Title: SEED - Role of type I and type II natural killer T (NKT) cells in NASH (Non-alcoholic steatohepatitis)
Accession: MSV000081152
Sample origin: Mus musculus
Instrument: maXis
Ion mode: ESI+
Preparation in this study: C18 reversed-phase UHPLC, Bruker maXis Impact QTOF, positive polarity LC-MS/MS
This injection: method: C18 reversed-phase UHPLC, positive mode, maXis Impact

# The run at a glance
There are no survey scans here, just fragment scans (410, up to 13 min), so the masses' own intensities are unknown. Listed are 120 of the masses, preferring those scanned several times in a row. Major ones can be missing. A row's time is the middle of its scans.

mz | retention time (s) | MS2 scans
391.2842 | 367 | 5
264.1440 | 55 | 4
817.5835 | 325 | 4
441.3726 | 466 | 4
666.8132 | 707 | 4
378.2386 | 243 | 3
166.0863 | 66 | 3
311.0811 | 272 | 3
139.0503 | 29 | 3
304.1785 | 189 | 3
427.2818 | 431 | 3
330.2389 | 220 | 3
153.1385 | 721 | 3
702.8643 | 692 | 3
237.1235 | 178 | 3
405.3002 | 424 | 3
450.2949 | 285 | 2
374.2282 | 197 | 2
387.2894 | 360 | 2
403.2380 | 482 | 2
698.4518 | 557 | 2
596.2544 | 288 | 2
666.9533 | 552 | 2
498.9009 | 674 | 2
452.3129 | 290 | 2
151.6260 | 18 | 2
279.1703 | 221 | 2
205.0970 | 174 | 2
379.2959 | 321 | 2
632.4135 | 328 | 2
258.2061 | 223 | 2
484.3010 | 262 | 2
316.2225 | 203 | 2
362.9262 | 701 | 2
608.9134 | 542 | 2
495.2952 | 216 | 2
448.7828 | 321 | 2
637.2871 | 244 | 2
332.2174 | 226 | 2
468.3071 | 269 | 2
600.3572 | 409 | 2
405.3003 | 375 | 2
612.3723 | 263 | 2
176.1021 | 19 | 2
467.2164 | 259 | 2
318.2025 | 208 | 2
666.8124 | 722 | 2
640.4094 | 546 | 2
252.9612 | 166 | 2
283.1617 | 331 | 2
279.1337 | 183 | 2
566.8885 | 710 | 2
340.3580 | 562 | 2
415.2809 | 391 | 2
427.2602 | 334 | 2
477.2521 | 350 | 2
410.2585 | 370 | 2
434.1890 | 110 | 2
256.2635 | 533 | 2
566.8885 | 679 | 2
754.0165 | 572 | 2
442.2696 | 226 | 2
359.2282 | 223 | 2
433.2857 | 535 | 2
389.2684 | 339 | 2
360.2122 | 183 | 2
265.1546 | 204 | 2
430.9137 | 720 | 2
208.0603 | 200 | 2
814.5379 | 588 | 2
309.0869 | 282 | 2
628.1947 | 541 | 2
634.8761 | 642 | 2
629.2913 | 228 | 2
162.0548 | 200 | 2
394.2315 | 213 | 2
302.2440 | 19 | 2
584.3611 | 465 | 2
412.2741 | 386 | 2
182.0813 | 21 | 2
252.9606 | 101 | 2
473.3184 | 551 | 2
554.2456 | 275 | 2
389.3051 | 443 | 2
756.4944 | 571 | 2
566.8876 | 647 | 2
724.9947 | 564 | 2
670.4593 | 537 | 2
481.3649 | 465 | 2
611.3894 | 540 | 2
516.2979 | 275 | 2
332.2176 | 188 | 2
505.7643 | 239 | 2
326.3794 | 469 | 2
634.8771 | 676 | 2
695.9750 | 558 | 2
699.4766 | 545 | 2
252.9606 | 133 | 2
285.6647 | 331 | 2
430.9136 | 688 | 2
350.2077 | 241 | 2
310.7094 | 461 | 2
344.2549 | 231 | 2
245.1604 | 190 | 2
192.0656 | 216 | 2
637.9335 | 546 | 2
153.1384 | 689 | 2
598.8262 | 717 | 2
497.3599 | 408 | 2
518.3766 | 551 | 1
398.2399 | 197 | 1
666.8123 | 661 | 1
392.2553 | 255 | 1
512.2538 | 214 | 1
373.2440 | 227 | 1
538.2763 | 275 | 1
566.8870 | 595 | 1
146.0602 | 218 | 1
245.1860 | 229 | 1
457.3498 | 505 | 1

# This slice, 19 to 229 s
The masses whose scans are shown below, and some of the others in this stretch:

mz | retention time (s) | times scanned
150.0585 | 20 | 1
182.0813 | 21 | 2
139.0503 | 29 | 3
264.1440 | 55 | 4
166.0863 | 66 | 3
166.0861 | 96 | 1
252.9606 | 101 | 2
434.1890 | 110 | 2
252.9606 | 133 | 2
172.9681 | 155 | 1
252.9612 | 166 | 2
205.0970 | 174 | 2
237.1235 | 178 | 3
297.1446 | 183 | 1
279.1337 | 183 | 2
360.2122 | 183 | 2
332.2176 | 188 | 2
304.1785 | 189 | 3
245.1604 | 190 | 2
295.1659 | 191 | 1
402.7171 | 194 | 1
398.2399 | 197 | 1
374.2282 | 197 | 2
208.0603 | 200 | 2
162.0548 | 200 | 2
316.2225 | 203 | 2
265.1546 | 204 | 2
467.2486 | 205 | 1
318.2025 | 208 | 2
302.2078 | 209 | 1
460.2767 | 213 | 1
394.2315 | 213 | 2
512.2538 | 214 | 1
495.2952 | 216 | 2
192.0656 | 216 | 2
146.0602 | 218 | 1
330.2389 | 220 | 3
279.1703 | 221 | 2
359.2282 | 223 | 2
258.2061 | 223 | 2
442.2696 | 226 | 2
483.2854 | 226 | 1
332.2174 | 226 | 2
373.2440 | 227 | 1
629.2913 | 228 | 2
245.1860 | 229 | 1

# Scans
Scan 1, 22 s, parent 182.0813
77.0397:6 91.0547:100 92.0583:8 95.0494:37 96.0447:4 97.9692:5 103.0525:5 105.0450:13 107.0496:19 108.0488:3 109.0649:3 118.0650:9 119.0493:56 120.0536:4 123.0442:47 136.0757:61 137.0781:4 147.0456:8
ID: Neutral formula C9H11NO3 ([M+H]+); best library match Tyrosine, SMILES O=C(O)C(N)Cc1ccc(O)cc1.
Annotated peaks: 136.0757 C8H10NO+ tyrosine immonium; 123.0442 C7H7O2+ loss of C2H5NO; 119.0493 C8H7O+ loss of CH5NO2; 118.0650 C8H8N+ loss of CH2O2 + H2O; 109.0649 C7H9O+ loss of C2H3NO2; 107.0496 C7H7O+ hydroxybenzyl; 95.0494 C6H7O+ loss of C3H5NO2; 91.0547 C7H7+ benzyl/tropylium

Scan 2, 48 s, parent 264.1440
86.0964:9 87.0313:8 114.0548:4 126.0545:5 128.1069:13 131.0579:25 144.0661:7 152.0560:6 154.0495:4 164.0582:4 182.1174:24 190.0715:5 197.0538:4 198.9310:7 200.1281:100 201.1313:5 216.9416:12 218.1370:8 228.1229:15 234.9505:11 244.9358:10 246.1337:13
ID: C11H22NO6+; most likely C11H21NO6 as [M+H]+. No structure assigned. Confidence 0.96. Class: Carboxylic acids and derivatives.
Annotated peaks: 246.1337 C11H20NO5+ loss of H2O; 228.1229 C11H18NO4+ loss of 2 H2O; 200.1281 C10H18NO3+ loss of CH2O2 + H2O; 190.0715 C7H12NO5+ loss of C4H10O; 182.1174 C10H16NO2+; 152.0560 C4H10NO5+; 144.0661 C6H10NO3+; 128.1069 C7H14NO+; 126.0545 C6H8NO2+; 114.0548 C5H8NO2+; 86.0964 C5H12N+
Chance of each structure for C11H21NO6 [M+H]+: CC(C)CC(NCC(=O)C(O)C(O)CO)C(=O)O: 19%; CC(C)CC(NCC1(O)OCC(O)C1O)C(=O)O (in silico): 16%; something else: 65%

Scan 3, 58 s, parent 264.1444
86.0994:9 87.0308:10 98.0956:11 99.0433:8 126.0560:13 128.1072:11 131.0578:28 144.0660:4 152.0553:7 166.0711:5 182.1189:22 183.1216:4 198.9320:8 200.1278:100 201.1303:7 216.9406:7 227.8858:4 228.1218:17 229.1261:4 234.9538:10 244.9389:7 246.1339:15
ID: C11H22NO6+; most likely C11H21NO6 as [M+H]+. No structure assigned. Confidence 0.96. Class: Carboxylic acids and derivatives.
Annotated peaks: 246.1339 C11H20NO5+ loss of H2O; 200.1278 C10H18NO3+ loss of CH2O2 + H2O; 166.0711 C5H12NO5+ loss of C6H10O; 152.0553 C4H10NO5+; 144.0660 C6H10NO3+; 128.1072 C7H14NO+; 126.0560 C6H8NO2+; 99.0433 C5H7O2+; 98.0956 C6H12N+
Chance of each structure for C11H21NO6 [M+H]+: CC(C)CC(NCC(=O)C(O)C(O)CO)C(=O)O: 19%; CC(C)CC(NCC1(O)OCC(O)C1O)C(=O)O (in silico): 16%; something else: 65%

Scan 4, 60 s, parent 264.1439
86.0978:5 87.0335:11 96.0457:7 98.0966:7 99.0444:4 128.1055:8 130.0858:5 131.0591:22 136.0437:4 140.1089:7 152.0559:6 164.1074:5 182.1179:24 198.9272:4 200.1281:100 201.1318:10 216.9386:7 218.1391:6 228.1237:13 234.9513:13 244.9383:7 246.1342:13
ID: C11H22NO6+; most likely C11H21NO6 as [M+H]+. No structure assigned. Confidence 0.96. Class: Carboxylic acids and derivatives.
Annotated peaks: 246.1342 C11H20NO5+ loss of H2O; 228.1237 C11H18NO4+ loss of 2 H2O; 218.1391 C10H20NO4+ loss of CH2O2; 200.1281 C10H18NO3+ loss of CH2O2 + H2O; 182.1179 C10H16NO2+; 164.1074 C10H14NO+; 152.0559 C4H10NO5+; 130.0858 C6H12NO2+; 99.0444 C5H7O2+; 98.0966 C6H12N+
Chance of each structure for C11H21NO6 [M+H]+: CC(C)CC(NCC(=O)C(O)C(O)CO)C(=O)O: 19%; CC(C)CC(NCC1(O)OCC(O)C1O)C(=O)O (in silico): 16%; something else: 65%

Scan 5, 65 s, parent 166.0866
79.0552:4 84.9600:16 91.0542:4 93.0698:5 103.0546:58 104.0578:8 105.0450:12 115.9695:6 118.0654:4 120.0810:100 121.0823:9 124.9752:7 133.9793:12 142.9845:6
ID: Phenylalanine, NC(Cc1ccccc1)C(=O)O; C9H11NO2, [M+H]+. No standard was run. Confidence 0.91.
Annotated peaks: 120.0810 C8H10N+ phenylalanine immonium; 103.0546 C8H7+ loss of CH5NO2; 93.0698 C7H9+ loss of C2H3NO2
Chance of each structure for C9H11NO2 [M+H]+: Phenylalanine, NC(Cc1ccccc1)C(=O)O: 91%; something else: 9%

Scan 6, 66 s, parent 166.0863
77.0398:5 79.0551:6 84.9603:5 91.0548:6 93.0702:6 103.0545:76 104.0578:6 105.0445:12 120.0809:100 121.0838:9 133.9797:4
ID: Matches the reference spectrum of Phenylalanine. Formula C9H11NO2, ion [M+H]+, structure c1ccccc1CC(N)C(=O)O.
Annotated peaks: 120.0809 C8H10N+ phenylalanine immonium; 103.0545 C8H7+ loss of CH5NO2; 93.0702 C7H9+ loss of C2H3NO2; 91.0548 C7H7+ benzyl/tropylium; 79.0551 C6H7+ loss of C3H5NO2

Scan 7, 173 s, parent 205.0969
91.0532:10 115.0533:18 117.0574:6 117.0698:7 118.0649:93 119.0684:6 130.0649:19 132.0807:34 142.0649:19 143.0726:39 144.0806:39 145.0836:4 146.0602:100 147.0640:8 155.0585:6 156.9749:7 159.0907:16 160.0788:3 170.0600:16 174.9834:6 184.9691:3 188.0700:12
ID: Tryptophan, C11H12N2O2, [M+H]+, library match (level 2). SMILES NC(Cc1c[nH]c2ccccc12)C(=O)O. Belongs to Organoheterocyclic compounds > Indoles and derivatives.
Annotated peaks: 188.0700 C11H10NO2+ loss of NH3; 170.0600 C11H8NO+ loss of H2O + NH3; 146.0602 C9H8NO+ loss of C2H5NO; 144.0806 C10H10N+ loss of CH3NO2; 143.0726 C10H9N+•; 142.0649 C10H8N+ loss of CH5NO2; 132.0807 C9H10N+ loss of C2H3NO2; 130.0649 C9H8N+ indolylmethyl (quinolinium); 118.0649 C8H8N+ loss of C3H5NO2; 117.0698 C9H9+ loss of C2H4N2O2; 115.0533 C9H7+ loss of C2H6N2O2

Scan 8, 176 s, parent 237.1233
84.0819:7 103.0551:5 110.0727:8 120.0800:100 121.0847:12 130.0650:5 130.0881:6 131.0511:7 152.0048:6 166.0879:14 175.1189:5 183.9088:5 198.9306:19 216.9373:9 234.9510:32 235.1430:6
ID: C12H17N2O3+; most likely C12H16N2O3 as [M+H]+. No structure assigned. Confidence 0.96. Class: Carboxylic acids and derivatives.
Annotated peaks: 130.0650 C9H8N+; 120.0800 C8H10N+; 103.0551 C8H7+

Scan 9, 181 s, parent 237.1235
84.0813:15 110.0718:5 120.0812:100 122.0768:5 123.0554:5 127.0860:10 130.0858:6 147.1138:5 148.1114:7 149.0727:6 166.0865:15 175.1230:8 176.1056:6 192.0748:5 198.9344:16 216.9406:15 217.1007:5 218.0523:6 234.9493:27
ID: C12H17N2O3+; most likely C12H16N2O3 as [M+H]+. No structure assigned. Confidence 0.93.
Annotated peaks: 175.1230 C11H15N2+ loss of CH2O3; 166.0865 C9H12NO2+ loss of C3H5NO; 148.1114 C10H14N+ loss of C2H3NO3; 130.0858 C6H12NO2+; 127.0860 C6H11N2O+; 123.0554 C6H7N2O+; 120.0812 C8H10N+; 84.0813 C5H10N+

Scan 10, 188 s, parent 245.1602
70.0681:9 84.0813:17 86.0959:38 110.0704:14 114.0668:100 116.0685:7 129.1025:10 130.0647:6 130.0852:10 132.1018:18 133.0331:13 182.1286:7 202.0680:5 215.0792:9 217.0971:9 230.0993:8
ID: C10H21N4O3+; most likely C10H20N4O3 as [M+H]+. No structure assigned. Confidence 0.92.
Annotated peaks: 182.1286 C9H16N3O+ loss of CH5NO2; 132.1018 C6H14NO2+; 130.0647 C9H8N+; 129.1025 C6H13N2O+; 114.0668 C4H8N3O+; 110.0704 C5H8N3+; 86.0959 C5H12N+; 84.0813 C5H10N+
Chance of each structure for C10H20N4O3 [M+H]+: CCC(C)C(NC(=O)CN(C)C(=N)N)C(=O)O: 8%; CC(C)CC(NC(=O)CN(C)C(=N)N)C(=O)O: 7%; something else: 85%

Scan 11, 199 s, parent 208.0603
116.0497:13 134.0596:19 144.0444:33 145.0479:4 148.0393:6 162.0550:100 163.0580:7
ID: C10H10NO4+; most likely C10H9NO4 as [M+H]+. No structure assigned. Confidence 1.00. Class: Indoles and derivatives.
Annotated peaks: 162.0550 C9H8NO2+ loss of CH2O2; 148.0393 C8H6NO2+ loss of C2H4O2; 144.0444 C9H6NO+ loss of CH2O2 + H2O; 134.0596 C8H8NO+ loss of C2H2O3; 116.0497 C8H6N+ loss of C2H4O4
Chance of each structure for C10H9NO4 [M+H]+: 2-(7-hydroxy-2-oxo-1,3-dihydroindol-3-yl)acetic acid, O=C(O)CC1C(=O)Nc2c(O)cccc21: 14%; 2-(6-hydroxy-2-oxo-1,3-dihydroindol-3-yl)acetic acid, O=C(O)CC1C(=O)Nc2cc(O)ccc21: 5%; 2-(5-hydroxy-2-oxo-1,3-dihydroindol-3-yl)acetic acid, O=C(O)CC1C(=O)Nc2ccc(O)cc21 (in silico): 3%; something else: 78%

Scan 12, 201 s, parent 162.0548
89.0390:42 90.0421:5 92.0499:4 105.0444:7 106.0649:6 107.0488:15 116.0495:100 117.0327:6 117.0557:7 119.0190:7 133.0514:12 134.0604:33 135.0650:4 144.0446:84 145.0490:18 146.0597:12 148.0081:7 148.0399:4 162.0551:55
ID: Composition C9H8NO2+; not identified further. Confidence 1.00. Class: Quinolines and derivatives. May be an in-source fragment.
Annotated peaks: 162.0551 C9H8NO2+ (precursor); 148.0399 C8H6NO2+ loss of CH2; 144.0446 C9H6NO+ loss of H2O; 134.0604 C8H8NO+ loss of CO; 133.0514 C8H7NO+•; 117.0327 C8H5O+ loss of CH3NO; 116.0495 C8H6N+ loss of CH2O2; 107.0488 C7H7O+ loss of C2HNO; 106.0649 C7H8N+ loss of C2O2; 92.0499 C6H6N+ loss of C3H2O2; 89.0390 C7H5+ loss of C2H3NO2

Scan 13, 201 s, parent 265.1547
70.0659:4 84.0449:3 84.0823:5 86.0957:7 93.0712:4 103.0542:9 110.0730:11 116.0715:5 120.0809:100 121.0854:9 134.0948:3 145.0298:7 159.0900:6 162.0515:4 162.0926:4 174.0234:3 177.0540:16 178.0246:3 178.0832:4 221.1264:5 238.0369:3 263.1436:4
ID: C14H21N2O3+; most likely C14H20N2O3 as [M+H]+. No structure assigned. Confidence 0.91. Class: Carboxylic acids and derivatives.
Annotated peaks: 177.0540 C10H9O3+ loss of C4H12N2; 120.0809 C8H10N+; 116.0715 C5H10NO2+; 103.0542 C8H7+; 86.0957 C5H12N+

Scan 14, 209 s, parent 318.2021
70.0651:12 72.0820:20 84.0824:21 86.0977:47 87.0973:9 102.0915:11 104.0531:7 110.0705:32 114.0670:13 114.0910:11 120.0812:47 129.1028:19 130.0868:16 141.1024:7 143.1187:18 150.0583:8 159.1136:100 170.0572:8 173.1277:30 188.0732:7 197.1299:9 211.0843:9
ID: Composition C14H28N3O5+; not identified further. This ion alone may not settle the call. Confidence 0.96.
Annotated peaks: 173.1277 C8H17N2O2+; 159.1136 C7H15N2O2+; 143.1187 C7H15N2O+; 141.1024 C7H13N2O+; 130.0868 C6H12NO2+; 129.1028 C6H13N2O+; 120.0812 C8H10N+; 114.0910 C6H12NO+; 114.0670 C4H8N3O+; 110.0705 C5H8N3+; 102.0915 C5H12NO+; 70.0651 C4H8N+

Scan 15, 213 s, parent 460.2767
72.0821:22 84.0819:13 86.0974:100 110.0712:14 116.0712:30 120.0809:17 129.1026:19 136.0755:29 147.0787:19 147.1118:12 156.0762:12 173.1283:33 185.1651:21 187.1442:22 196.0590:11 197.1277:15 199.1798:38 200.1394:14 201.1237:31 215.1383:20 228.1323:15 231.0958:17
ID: Low-mass fragments fit 156.0762 C6H10N3O2+, 129.1026 C6H13N2O+, 120.0809 C8H10N+, 116.0712 C5H10NO2+, 110.0712 C5H8N3+.

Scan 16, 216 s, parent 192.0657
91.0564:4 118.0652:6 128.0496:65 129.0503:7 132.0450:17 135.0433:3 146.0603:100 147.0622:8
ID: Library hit: (2-oxo-2,3-dihydro-1H-indol-3-yl)acetic acid; C10H9NO3; [M+H]+; O=C(O)CC1C(=O)Nc2ccccc21. Ambiguous: 2-oxo-1,2,3,4-tetrahydroquinoline-4-carboxylic acid (O=C1CC(C(=O)O)c2ccccc2N1) fits too.
Annotated peaks: 146.0603 C9H8NO+ loss of CH2O2; 132.0450 C8H6NO+ loss of C2H4O2; 128.0496 C9H6N+ loss of CH2O2 + H2O; 118.0652 C8H8N+ loss of C2H2O3

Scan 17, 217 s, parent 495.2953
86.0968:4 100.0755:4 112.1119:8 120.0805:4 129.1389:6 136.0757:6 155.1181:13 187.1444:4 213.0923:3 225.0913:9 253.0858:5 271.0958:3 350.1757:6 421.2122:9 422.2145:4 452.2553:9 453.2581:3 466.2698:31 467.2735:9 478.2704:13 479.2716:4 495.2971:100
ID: C28H39N4O4+; most likely C28H38N4O4 as [M+H]+. No structure assigned. Confidence 0.94. Class: Macrolactams.
Annotated peaks: 495.2971 C28H39N4O4+ (precursor); 478.2704 C28H36N3O4+ loss of NH3; 466.2698 C27H36N3O4+ loss of CH3N; 452.2553 C26H34N3O4+ loss of C2H5N; 421.2122 C25H29N2O4+ loss of C3H10N2; 350.1757 C22H24NO3+; 271.0958 C16H15O4+; 253.0858 C16H13O3+; 225.0913 C15H13O2+; 187.1444 C9H19N2O2+; 155.1181 C8H15N2O+; 136.0757 C8H10NO+; 129.1389 C7H17N2+; 120.0805 C8H10N+; 112.1119 C7H14N+; 100.0755 C5H10NO+; 86.0968 C5H12N+
Chance of each structure for C28H38N4O4 [M+H]+: O=C1CC2NCCCNCCCCN(CCCN1)C(=O)CCc1ccc(O)c(c1)Oc1ccc2cc1 (in silico): 18%; something else: 82%

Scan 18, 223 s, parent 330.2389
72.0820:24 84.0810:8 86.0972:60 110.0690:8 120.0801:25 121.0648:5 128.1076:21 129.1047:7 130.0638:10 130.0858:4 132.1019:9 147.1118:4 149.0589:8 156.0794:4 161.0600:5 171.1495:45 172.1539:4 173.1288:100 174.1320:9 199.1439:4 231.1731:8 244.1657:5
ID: C16H32N3O4+; most likely C16H31N3O4 as [M+H]+. No structure assigned. Confidence 0.96.
Annotated peaks: 244.1657 C11H22N3O3+ loss of C5H10O; 199.1439 C10H19N2O2+; 173.1288 C8H17N2O2+; 171.1495 C9H19N2O+; 161.0600 C10H9O2+; 149.0589 C9H9O2+; 132.1019 C6H14NO2+; 130.0858 C6H12NO2+; 128.1076 C7H14NO+; 121.0648 C8H9O+; 120.0801 C8H10N+; 86.0972 C5H12N+; 84.0810 C5H10N+

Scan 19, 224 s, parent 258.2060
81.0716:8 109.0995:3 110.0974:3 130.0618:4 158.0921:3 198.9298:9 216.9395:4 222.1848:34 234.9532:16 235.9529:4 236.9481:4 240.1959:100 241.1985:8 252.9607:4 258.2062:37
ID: C14H28NO3+; most likely C14H27NO3 as [M+H]+. No structure assigned. Confidence 0.96.
Annotated peaks: 258.2062 C14H28NO3+ (precursor); 240.1959 C14H26NO2+ loss of H2O; 222.1848 C14H24NO+ loss of 2 H2O

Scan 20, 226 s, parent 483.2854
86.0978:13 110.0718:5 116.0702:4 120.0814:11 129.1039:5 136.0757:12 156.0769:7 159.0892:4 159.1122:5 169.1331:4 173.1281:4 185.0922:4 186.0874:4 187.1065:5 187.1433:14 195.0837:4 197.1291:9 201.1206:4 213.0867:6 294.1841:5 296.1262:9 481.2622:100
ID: Low-mass fragments fit 156.0769 C6H10N3O2+, 136.0757 C8H10NO+, 120.0814 C8H10N+.

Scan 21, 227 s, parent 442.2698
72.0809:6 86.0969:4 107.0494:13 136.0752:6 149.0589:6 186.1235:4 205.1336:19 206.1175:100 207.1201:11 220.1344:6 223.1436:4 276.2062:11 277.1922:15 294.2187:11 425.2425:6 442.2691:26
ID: C25H36N3O4+; most likely C25H35N3O4 as [M+H]+. No structure assigned. Confidence 0.85.
Annotated peaks: 442.2691 C25H36N3O4+ (precursor); 425.2425 C25H33N2O4+ loss of NH3; 294.2187 C16H28N3O2+; 277.1922 C16H25N2O2+; 276.2062 C16H26N3O+; 223.1436 C12H19N2O2+; 206.1175 C12H16NO2+; 205.1336 C12H17N2O+; 186.1235 C8H16N3O2+; 149.0589 C9H9O2+; 136.0752 C8H10NO+; 107.0494 C7H7O+; 86.0969 C5H12N+; 72.0809 C4H10N+
Chance of each structure for C25H35N3O4 [M+H]+: NCCCCN(CCCNC(=O)CCc1ccc(O)cc1)C(=O)CCc1ccc(O)cc1 (in silico): 11%; O=C(CCc1ccc(O)cc1)NCCCCNCCCNC(=O)CCc1ccc(O)cc1 (in silico): 5%; something else: 84%

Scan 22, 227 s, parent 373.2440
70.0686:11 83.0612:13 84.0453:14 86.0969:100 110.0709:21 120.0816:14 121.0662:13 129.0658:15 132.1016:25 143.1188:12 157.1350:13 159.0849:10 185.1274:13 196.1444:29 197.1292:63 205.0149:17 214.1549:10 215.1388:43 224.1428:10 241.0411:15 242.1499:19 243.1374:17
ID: C17H33N4O5+; most likely C17H32N4O5 as [M+H]+. No structure assigned. Confidence 0.94.
Annotated peaks: 242.1499 C11H20N3O3+; 224.1428 C16H18N+; 215.1388 C10H19N2O3+; 214.1549 C10H20N3O2+; 197.1292 C10H17N2O2+; 196.1444 C10H18N3O+; 143.1188 C7H15N2O+; 132.1016 C6H14NO2+; 129.0658 C5H9N2O2+; 120.0816 C8H10N+; 110.0709 C5H8N3+; 86.0969 C5H12N+; 84.0453 C4H6NO+; 83.0612 C4H7N2+

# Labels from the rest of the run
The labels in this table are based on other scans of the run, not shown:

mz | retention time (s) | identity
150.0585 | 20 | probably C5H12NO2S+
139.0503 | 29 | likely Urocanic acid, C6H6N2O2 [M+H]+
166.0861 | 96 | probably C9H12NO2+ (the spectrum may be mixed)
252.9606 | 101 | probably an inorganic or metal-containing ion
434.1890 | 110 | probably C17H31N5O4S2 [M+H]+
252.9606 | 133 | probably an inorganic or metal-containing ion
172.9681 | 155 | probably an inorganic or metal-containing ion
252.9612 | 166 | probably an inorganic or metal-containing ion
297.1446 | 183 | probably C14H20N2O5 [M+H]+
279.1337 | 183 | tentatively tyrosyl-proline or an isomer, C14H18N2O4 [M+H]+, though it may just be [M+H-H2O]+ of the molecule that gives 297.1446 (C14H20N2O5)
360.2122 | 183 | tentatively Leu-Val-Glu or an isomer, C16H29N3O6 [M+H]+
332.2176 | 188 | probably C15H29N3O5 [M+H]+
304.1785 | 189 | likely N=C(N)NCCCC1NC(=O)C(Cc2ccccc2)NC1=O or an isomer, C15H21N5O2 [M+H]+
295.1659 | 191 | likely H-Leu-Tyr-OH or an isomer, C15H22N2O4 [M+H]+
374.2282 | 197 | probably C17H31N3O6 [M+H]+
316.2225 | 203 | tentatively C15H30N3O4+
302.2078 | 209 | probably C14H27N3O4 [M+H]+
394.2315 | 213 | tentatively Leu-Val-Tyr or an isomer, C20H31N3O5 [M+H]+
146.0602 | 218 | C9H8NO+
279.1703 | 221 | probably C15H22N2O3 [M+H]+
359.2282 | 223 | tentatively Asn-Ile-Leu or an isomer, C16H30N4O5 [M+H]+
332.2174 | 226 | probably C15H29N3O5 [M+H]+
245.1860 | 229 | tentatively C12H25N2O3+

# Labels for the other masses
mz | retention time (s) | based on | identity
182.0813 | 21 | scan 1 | putatively Tyrosine, C9H11NO3 [M+H]+
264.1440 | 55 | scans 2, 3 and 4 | probably C11H21NO6 [M+H]+
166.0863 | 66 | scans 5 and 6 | Phenylalanine, C9H11NO2 [M+H]+
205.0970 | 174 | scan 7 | putatively Tryptophan, C11H12N2O2 [M+H]+
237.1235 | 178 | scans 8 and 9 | probably C12H16N2O3 [M+H]+
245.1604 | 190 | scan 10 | probably C10H20N4O3 [M+H]+
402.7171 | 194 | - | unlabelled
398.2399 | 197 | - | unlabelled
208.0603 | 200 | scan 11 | probably C10H9NO4 [M+H]+
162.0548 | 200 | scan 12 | C9H8NO2+
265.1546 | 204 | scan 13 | probably C14H20N2O3 [M+H]+
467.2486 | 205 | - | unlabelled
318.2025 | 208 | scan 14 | probably C14H28N3O5+
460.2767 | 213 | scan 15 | unlabelled
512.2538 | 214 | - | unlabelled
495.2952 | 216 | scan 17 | probably C28H38N4O4 [M+H]+
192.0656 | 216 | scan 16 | putatively (2-oxo-2,3-dihydro-1H-indol-3-yl)acetic acid or an isomer, C10H9NO3 [M+H]+
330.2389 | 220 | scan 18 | probably C16H31N3O4 [M+H]+
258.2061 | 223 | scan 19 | probably C14H27NO3 [M+H]+
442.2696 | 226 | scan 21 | probably C25H35N3O4 [M+H]+
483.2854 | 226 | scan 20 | unlabelled
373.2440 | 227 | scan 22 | probably C17H32N4O5 [M+H]+
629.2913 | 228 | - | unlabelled